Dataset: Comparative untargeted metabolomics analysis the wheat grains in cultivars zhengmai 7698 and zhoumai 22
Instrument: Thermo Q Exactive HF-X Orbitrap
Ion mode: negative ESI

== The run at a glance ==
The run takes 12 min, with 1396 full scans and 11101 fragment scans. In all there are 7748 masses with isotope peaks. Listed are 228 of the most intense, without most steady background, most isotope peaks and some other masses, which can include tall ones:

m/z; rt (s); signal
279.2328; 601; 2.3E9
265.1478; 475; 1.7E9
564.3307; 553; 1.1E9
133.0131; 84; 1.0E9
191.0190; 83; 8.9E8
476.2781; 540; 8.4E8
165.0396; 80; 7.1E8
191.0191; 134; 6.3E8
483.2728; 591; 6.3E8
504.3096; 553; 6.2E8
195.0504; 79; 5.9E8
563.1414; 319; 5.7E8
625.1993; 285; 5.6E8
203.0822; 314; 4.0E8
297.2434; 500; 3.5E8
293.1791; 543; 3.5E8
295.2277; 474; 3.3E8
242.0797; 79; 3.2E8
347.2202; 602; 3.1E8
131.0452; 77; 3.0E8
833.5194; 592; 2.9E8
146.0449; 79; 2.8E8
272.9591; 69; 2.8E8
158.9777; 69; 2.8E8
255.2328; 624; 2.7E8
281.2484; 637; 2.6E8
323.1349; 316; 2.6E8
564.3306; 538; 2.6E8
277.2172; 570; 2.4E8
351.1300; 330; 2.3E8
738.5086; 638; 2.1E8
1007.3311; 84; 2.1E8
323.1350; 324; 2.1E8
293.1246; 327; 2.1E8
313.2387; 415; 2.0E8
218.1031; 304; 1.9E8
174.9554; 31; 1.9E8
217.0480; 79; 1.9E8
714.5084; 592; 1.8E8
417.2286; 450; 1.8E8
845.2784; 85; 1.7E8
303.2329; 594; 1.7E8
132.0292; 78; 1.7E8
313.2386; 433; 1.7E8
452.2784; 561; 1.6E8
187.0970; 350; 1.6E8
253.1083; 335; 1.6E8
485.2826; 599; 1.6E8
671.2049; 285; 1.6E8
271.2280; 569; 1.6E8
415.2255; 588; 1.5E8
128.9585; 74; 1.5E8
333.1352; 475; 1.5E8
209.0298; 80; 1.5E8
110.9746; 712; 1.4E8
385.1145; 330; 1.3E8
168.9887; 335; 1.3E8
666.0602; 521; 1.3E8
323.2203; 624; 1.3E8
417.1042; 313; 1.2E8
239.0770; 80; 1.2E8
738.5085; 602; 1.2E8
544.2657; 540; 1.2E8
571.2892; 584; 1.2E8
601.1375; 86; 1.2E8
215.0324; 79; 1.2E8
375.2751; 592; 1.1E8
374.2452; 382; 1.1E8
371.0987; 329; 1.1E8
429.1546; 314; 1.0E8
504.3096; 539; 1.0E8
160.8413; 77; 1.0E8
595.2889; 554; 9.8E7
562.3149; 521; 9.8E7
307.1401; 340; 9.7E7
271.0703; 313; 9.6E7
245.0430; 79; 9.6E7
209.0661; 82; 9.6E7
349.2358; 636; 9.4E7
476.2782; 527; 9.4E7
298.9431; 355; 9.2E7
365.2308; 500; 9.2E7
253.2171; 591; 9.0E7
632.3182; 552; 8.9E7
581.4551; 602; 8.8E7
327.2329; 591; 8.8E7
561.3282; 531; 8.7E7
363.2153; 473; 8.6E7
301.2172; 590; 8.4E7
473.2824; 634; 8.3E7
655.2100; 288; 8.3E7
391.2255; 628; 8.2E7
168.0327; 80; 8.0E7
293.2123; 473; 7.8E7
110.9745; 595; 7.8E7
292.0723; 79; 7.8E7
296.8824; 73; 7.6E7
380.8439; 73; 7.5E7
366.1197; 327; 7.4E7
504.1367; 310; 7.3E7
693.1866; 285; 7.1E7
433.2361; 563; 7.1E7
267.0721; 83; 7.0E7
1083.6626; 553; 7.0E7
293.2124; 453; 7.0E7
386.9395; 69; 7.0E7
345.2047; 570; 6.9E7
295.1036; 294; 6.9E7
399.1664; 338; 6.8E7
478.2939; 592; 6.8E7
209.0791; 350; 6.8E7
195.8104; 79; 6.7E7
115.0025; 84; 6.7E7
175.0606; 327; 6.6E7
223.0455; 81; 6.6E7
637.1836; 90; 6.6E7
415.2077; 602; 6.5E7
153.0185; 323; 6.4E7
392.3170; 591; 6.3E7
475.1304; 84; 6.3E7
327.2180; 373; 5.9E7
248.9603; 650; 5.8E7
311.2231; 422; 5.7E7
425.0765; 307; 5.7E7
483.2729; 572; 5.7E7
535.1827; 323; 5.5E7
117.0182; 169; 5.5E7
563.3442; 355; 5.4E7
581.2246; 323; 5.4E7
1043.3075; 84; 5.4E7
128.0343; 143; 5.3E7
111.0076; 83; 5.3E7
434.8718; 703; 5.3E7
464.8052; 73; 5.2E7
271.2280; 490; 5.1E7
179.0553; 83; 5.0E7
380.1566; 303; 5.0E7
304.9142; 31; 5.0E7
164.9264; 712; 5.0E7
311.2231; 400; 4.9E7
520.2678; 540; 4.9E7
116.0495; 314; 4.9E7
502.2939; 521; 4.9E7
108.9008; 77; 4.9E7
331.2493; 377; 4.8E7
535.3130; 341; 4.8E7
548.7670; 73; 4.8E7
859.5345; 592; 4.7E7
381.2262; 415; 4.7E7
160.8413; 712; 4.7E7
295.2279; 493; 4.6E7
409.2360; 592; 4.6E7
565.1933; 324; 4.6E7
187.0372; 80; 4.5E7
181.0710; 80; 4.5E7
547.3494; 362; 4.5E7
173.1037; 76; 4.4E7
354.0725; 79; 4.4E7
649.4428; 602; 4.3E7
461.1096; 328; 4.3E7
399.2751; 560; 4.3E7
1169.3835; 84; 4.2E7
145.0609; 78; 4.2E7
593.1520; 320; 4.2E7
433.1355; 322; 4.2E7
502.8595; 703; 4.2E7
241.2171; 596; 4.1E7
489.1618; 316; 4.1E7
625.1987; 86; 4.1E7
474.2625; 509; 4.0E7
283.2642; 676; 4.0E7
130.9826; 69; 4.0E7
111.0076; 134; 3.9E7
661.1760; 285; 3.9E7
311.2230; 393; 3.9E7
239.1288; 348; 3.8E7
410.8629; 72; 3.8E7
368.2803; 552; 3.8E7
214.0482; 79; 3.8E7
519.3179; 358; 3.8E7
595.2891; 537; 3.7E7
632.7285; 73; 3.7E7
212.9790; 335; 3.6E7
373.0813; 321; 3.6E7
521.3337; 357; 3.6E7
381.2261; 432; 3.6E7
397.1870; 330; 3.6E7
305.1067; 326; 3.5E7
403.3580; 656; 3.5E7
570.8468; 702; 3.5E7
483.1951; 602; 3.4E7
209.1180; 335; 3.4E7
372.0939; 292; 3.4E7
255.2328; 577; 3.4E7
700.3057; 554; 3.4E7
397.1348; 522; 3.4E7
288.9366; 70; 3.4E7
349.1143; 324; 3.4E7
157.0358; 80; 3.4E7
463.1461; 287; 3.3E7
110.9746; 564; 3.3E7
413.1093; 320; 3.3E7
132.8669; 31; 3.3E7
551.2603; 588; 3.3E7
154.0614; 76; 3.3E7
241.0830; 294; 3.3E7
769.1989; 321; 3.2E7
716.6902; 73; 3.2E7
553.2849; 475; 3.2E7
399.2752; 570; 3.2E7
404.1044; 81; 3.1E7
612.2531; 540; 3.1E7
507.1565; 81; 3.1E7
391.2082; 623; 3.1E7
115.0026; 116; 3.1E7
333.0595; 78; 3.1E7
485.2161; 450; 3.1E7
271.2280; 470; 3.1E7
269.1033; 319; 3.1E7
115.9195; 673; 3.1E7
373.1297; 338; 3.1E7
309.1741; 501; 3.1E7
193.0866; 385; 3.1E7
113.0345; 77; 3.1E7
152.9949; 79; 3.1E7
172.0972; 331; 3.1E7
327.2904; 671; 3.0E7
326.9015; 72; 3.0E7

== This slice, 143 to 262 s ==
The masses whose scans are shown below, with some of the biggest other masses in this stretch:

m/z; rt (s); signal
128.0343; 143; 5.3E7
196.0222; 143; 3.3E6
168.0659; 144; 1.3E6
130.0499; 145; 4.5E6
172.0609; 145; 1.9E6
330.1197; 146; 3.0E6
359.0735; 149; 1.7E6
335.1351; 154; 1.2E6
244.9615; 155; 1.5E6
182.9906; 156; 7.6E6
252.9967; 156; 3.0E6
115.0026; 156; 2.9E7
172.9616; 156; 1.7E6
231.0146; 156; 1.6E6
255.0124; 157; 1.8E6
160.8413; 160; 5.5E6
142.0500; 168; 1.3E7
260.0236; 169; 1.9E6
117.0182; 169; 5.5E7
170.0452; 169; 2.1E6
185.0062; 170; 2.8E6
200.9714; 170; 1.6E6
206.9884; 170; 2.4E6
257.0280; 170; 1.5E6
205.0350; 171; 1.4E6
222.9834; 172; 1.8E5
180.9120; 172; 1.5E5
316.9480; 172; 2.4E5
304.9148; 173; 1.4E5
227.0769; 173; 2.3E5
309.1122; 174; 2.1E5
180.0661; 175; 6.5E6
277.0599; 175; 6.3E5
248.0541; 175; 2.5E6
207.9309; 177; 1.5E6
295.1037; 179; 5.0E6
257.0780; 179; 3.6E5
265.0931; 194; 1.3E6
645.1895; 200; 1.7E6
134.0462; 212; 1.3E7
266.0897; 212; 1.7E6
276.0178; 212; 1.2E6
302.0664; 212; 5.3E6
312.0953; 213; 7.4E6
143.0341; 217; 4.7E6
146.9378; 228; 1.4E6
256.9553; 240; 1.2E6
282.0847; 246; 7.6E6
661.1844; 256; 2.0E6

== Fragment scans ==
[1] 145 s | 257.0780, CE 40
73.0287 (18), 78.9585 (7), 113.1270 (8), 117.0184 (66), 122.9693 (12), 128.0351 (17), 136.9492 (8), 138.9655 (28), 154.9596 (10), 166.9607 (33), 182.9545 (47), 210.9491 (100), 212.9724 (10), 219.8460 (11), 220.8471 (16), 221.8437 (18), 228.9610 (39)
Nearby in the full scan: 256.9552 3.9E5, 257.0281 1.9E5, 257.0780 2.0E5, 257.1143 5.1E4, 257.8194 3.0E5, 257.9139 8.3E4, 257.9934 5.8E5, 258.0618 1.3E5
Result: Likely inorganic or metal-containing ion. A better scan would help confirm this. (p = 0.78) The spectrum may be mixed.

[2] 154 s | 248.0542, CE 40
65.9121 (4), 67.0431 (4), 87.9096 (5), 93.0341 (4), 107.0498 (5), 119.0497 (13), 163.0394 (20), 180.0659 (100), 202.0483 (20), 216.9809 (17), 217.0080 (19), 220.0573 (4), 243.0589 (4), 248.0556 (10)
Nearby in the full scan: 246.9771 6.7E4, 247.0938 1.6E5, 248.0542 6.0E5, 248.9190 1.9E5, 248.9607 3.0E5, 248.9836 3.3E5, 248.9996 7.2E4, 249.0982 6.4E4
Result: Ion formula C10H11NNaO5-; adduct and structure open. (p = 0.98). Class: Carboxylic acids and derivatives. This ion alone may not settle the call.
Assigned peaks:
- m/z 180.0659 C9H10NO3- loss of CHNaO2
- m/z 163.0394 C9H7O3- loss of CH4NNaO2
- m/z 119.0497 C8H7O- loss of C2H4NNaO4
- m/z 107.0498 C7H7O- loss of C3H4NNaO4
- m/z 93.0341 C6H5O- loss of C4H6NNaO4

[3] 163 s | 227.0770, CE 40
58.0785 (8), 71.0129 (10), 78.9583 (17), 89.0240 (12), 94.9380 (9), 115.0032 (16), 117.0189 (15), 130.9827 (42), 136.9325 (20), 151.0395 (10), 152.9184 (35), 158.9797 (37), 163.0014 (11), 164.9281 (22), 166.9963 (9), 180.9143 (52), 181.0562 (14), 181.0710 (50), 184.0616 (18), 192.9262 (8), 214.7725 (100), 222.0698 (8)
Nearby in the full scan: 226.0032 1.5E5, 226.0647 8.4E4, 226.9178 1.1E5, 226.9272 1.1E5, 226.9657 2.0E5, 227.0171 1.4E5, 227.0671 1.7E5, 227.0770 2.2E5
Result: Ion formula probably C7H15O8-. Much of the strong signal is not assigned to this ion. The spectrum may be mixed.

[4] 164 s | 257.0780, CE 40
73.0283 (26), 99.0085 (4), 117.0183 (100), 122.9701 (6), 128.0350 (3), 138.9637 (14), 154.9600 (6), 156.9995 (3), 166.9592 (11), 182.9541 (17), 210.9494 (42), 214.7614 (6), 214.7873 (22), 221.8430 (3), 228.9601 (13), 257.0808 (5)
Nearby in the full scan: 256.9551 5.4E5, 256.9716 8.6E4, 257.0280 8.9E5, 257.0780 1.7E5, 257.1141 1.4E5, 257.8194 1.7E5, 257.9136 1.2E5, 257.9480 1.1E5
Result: Likely inorganic or metal-containing ion. A better scan would help confirm this. (p = 0.78) The spectrum may be mixed.

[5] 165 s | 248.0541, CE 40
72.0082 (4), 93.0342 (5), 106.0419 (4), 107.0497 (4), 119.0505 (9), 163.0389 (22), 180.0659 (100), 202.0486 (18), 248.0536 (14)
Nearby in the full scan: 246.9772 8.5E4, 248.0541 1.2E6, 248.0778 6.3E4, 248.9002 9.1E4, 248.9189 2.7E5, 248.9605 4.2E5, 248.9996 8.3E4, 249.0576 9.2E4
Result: Ion formula C10H11NNaO5-; adduct and structure open. (p = 0.97). Class: Carboxylic acids and derivatives. This ion alone may not settle the call.
Assigned peaks:
- m/z 248.0536 C10H11NNaO5- (precursor)
- m/z 180.0659 C9H10NO3- loss of CHNaO2
- m/z 163.0389 C9H7O3- loss of CH4NNaO2
- m/z 93.0342 C6H5O- loss of C4H6NNaO4

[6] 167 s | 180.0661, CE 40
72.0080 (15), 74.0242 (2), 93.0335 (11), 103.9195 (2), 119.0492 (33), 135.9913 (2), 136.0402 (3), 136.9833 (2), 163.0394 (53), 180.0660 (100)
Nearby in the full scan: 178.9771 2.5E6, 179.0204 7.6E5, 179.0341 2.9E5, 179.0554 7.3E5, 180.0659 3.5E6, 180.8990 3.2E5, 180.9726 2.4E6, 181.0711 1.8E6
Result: Neutral formula C9H11NO3 ([M-H]-); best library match Tyrosine, SMILES NC(Cc1ccc(O)cc1)C(=O)O. The isomer 3-Hydroxyphenylalanine (NC(Cc1cccc(O)c1)C(=O)O) fits about as well. Compound class: Carboxylic acids and derivatives.
Assigned peaks:
- m/z 180.0660 C9H10NO3- (precursor)
- m/z 163.0394 C9H7O3- loss of NH3
- m/z 119.0492 C8H7O- loss of CH3NO2
- m/z 93.0335 C6H5O- loss of C3H5NO2
- m/z 72.0080 C2H2NO2- loss of C7H8O

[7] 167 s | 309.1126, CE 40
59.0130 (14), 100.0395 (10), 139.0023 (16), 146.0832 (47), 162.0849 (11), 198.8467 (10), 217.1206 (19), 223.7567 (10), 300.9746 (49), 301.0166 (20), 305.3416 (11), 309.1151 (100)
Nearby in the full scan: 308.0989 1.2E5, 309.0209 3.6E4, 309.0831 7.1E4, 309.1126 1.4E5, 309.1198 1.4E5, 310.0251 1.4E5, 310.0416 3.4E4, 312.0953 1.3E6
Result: No annotation. The spectrum may be mixed.

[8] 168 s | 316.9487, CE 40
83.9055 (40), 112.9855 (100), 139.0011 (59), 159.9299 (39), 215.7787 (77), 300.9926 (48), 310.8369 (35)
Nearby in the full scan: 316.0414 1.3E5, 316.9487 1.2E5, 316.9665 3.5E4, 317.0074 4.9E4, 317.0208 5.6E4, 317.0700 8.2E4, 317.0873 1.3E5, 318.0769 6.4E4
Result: Likely inorganic or metal-containing ion. (p = 0.65) The spectrum may be mixed.

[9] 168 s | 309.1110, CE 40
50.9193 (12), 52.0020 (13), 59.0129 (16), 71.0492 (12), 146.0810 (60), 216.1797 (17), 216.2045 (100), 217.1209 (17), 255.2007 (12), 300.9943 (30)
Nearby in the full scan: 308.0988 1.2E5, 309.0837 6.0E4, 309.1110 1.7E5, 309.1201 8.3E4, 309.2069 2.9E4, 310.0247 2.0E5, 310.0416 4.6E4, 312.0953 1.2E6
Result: No annotation. The spectrum may be mixed.

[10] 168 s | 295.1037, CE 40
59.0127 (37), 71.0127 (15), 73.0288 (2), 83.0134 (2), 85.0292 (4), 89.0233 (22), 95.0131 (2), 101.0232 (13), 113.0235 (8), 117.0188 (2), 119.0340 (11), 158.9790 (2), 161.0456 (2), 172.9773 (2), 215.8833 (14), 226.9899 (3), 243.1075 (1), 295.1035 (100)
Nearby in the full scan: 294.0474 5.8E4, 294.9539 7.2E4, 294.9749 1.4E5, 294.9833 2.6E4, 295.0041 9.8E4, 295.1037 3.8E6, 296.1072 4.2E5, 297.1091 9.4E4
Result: Not annotated.

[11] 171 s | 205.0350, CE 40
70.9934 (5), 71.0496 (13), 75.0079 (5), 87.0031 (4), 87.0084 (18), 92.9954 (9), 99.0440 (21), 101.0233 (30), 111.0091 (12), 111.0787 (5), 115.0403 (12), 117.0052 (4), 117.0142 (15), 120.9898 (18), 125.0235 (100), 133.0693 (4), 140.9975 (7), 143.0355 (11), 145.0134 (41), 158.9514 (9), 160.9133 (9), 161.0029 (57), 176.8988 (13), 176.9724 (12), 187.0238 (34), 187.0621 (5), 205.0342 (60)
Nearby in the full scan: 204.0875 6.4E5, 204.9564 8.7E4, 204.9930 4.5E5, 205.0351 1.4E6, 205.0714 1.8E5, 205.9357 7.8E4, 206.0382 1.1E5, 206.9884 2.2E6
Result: Ion formula C7H9O7-; adduct and structure open. (p = 0.99). Class: Carboxylic acids and derivatives.
Assigned peaks:
- m/z 205.0342 C7H9O7- (precursor)
- m/z 187.0238 C7H7O6- loss of H2O
- m/z 145.0134 C5H5O5- loss of C2H4O2
- m/z 125.0235 C6H5O3- loss of CH4O4
- m/z 101.0233 C4H5O3- loss of C3H4O4
- m/z 99.0440 C5H7O2- loss of C2H2O5
- m/z 87.0084 C3H3O3- loss of C4H6O4
- m/z 75.0079 C2H3O3- loss of C5H6O4
- m/z 71.0496 C4H7O- loss of C3H2O6

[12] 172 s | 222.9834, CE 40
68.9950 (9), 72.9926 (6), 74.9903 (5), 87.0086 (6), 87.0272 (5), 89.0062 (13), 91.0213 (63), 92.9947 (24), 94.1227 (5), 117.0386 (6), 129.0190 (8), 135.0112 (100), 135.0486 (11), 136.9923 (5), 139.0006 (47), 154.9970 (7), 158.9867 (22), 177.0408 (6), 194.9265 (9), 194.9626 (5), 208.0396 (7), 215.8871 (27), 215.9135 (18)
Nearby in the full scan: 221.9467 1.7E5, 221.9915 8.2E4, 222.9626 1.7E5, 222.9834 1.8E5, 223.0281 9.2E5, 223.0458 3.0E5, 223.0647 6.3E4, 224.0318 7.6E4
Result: Unknown. The spectrum may be mixed.

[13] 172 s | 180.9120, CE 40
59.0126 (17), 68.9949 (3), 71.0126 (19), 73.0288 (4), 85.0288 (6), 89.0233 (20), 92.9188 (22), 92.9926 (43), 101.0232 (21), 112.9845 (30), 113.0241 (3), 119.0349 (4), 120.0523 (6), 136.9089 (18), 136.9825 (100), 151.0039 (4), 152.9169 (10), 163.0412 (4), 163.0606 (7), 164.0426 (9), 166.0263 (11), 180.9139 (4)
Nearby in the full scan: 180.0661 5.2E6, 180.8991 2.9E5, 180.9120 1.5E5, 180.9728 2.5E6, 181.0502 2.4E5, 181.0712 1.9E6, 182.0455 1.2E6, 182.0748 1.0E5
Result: No confident match or formula. The spectrum may be mixed.

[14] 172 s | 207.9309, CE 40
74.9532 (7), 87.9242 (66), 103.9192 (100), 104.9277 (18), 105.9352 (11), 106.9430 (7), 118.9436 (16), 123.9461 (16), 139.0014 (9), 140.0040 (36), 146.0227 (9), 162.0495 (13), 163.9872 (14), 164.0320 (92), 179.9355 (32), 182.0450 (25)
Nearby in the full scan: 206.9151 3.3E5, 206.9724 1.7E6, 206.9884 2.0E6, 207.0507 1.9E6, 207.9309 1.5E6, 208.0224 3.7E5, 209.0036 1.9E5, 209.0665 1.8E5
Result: Likely inorganic or metal-containing ion. (p = 0.80)

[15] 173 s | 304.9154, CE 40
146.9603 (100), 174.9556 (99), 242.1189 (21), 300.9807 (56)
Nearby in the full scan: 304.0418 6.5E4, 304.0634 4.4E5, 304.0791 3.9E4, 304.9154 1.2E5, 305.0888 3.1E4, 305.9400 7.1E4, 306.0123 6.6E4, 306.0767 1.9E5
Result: Likely inorganic or metal-containing ion. (p = 0.80)

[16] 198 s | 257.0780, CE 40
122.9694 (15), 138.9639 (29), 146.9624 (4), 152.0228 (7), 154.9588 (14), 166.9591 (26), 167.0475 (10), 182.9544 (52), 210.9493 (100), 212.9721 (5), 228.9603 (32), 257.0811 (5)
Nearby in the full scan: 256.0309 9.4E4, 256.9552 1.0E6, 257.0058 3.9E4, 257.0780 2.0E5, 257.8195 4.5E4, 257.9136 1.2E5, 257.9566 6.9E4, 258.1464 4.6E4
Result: Likely inorganic or metal-containing ion. (p = 0.80) The spectrum may be mixed.

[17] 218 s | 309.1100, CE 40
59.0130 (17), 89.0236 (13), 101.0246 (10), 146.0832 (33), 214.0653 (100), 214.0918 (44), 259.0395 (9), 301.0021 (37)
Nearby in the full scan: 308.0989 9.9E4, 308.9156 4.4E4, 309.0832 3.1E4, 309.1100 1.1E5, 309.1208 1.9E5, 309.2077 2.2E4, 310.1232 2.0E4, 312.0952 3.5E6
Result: Not annotated. The spectrum may be mixed.

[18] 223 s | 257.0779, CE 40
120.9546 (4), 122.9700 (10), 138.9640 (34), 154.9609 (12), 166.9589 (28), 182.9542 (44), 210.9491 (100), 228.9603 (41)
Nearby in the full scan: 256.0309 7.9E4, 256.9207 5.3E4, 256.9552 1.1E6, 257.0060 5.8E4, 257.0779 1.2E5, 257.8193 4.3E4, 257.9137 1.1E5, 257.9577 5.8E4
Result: Likely inorganic or metal-containing ion. (p = 0.80) The spectrum may be mixed.

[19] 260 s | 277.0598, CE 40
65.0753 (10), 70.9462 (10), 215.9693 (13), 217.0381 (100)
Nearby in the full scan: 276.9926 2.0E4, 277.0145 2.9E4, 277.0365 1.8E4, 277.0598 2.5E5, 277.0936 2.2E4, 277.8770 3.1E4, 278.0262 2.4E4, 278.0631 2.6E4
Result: Ion formula probably C10H14ClN2O5-. (p = 0.64).
Assigned peaks:
- m/z 217.0381 C8H10ClN2O3- loss of C2H4O2

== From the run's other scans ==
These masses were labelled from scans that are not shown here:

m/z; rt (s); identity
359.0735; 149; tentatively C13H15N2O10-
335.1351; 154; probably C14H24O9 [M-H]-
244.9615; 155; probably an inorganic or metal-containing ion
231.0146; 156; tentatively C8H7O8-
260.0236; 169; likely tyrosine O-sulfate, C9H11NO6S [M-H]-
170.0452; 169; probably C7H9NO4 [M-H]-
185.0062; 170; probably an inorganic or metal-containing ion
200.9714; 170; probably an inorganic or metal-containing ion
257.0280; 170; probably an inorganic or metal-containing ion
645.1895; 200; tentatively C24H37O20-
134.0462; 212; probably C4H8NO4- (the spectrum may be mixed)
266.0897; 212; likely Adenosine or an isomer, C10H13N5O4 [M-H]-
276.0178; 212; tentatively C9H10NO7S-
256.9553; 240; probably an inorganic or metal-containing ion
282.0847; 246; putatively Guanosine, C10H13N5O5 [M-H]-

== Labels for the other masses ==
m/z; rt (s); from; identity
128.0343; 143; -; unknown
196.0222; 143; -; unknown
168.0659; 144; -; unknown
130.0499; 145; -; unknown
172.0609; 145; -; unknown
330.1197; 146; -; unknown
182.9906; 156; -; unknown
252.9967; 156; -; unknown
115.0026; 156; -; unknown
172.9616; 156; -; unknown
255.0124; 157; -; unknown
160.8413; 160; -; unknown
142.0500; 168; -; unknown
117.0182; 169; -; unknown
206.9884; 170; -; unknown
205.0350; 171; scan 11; C7H9O7-
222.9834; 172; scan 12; unknown
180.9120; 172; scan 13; unknown
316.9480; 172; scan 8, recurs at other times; probably an inorganic or metal-containing ion (perhaps background, or a peak's tail)
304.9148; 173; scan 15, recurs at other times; probably an inorganic or metal-containing ion (perhaps background, or a peak's tail)
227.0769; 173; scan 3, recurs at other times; tentatively C7H15O8- (the spectrum may be mixed) (perhaps background, or a peak's tail)
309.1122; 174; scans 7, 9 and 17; unknown
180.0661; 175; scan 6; putatively Tyrosine or an isomer, C9H11NO3 [M-H]-
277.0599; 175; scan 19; tentatively C10H14ClN2O5-
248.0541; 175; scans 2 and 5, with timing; probably [M-H+HCOONa]- of the molecule that gives 180.0661 (putatively Tyrosine or an isomer)
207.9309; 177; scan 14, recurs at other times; probably an inorganic or metal-containing ion (perhaps background, or a peak's tail)
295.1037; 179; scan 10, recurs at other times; unknown (perhaps background, or a peak's tail)
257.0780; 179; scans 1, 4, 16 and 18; probably an inorganic or metal-containing ion
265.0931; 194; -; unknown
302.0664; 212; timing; probably [M+Cl]- of the molecule that gives 266.0897 (likely Adenosine or an isomer)
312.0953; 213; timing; probably [M+HCOO]- of the molecule that gives 266.0897 (likely Adenosine or an isomer)
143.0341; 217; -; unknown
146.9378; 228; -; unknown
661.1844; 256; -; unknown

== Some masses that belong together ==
- At 175 s, 2 masses probably come from one molecule, putatively Tyrosine or an isomer (C9H11NO3): 180.0661 [M-H]- and 248.0541 [M-H+HCOONa]-.
- At 212 s, 3 masses probably come from one molecule, likely Adenosine or an isomer (C10H13N5O4): 266.0897 [M-H]-, 312.0953 [M+HCOO]- and 302.0664 [M+Cl]-.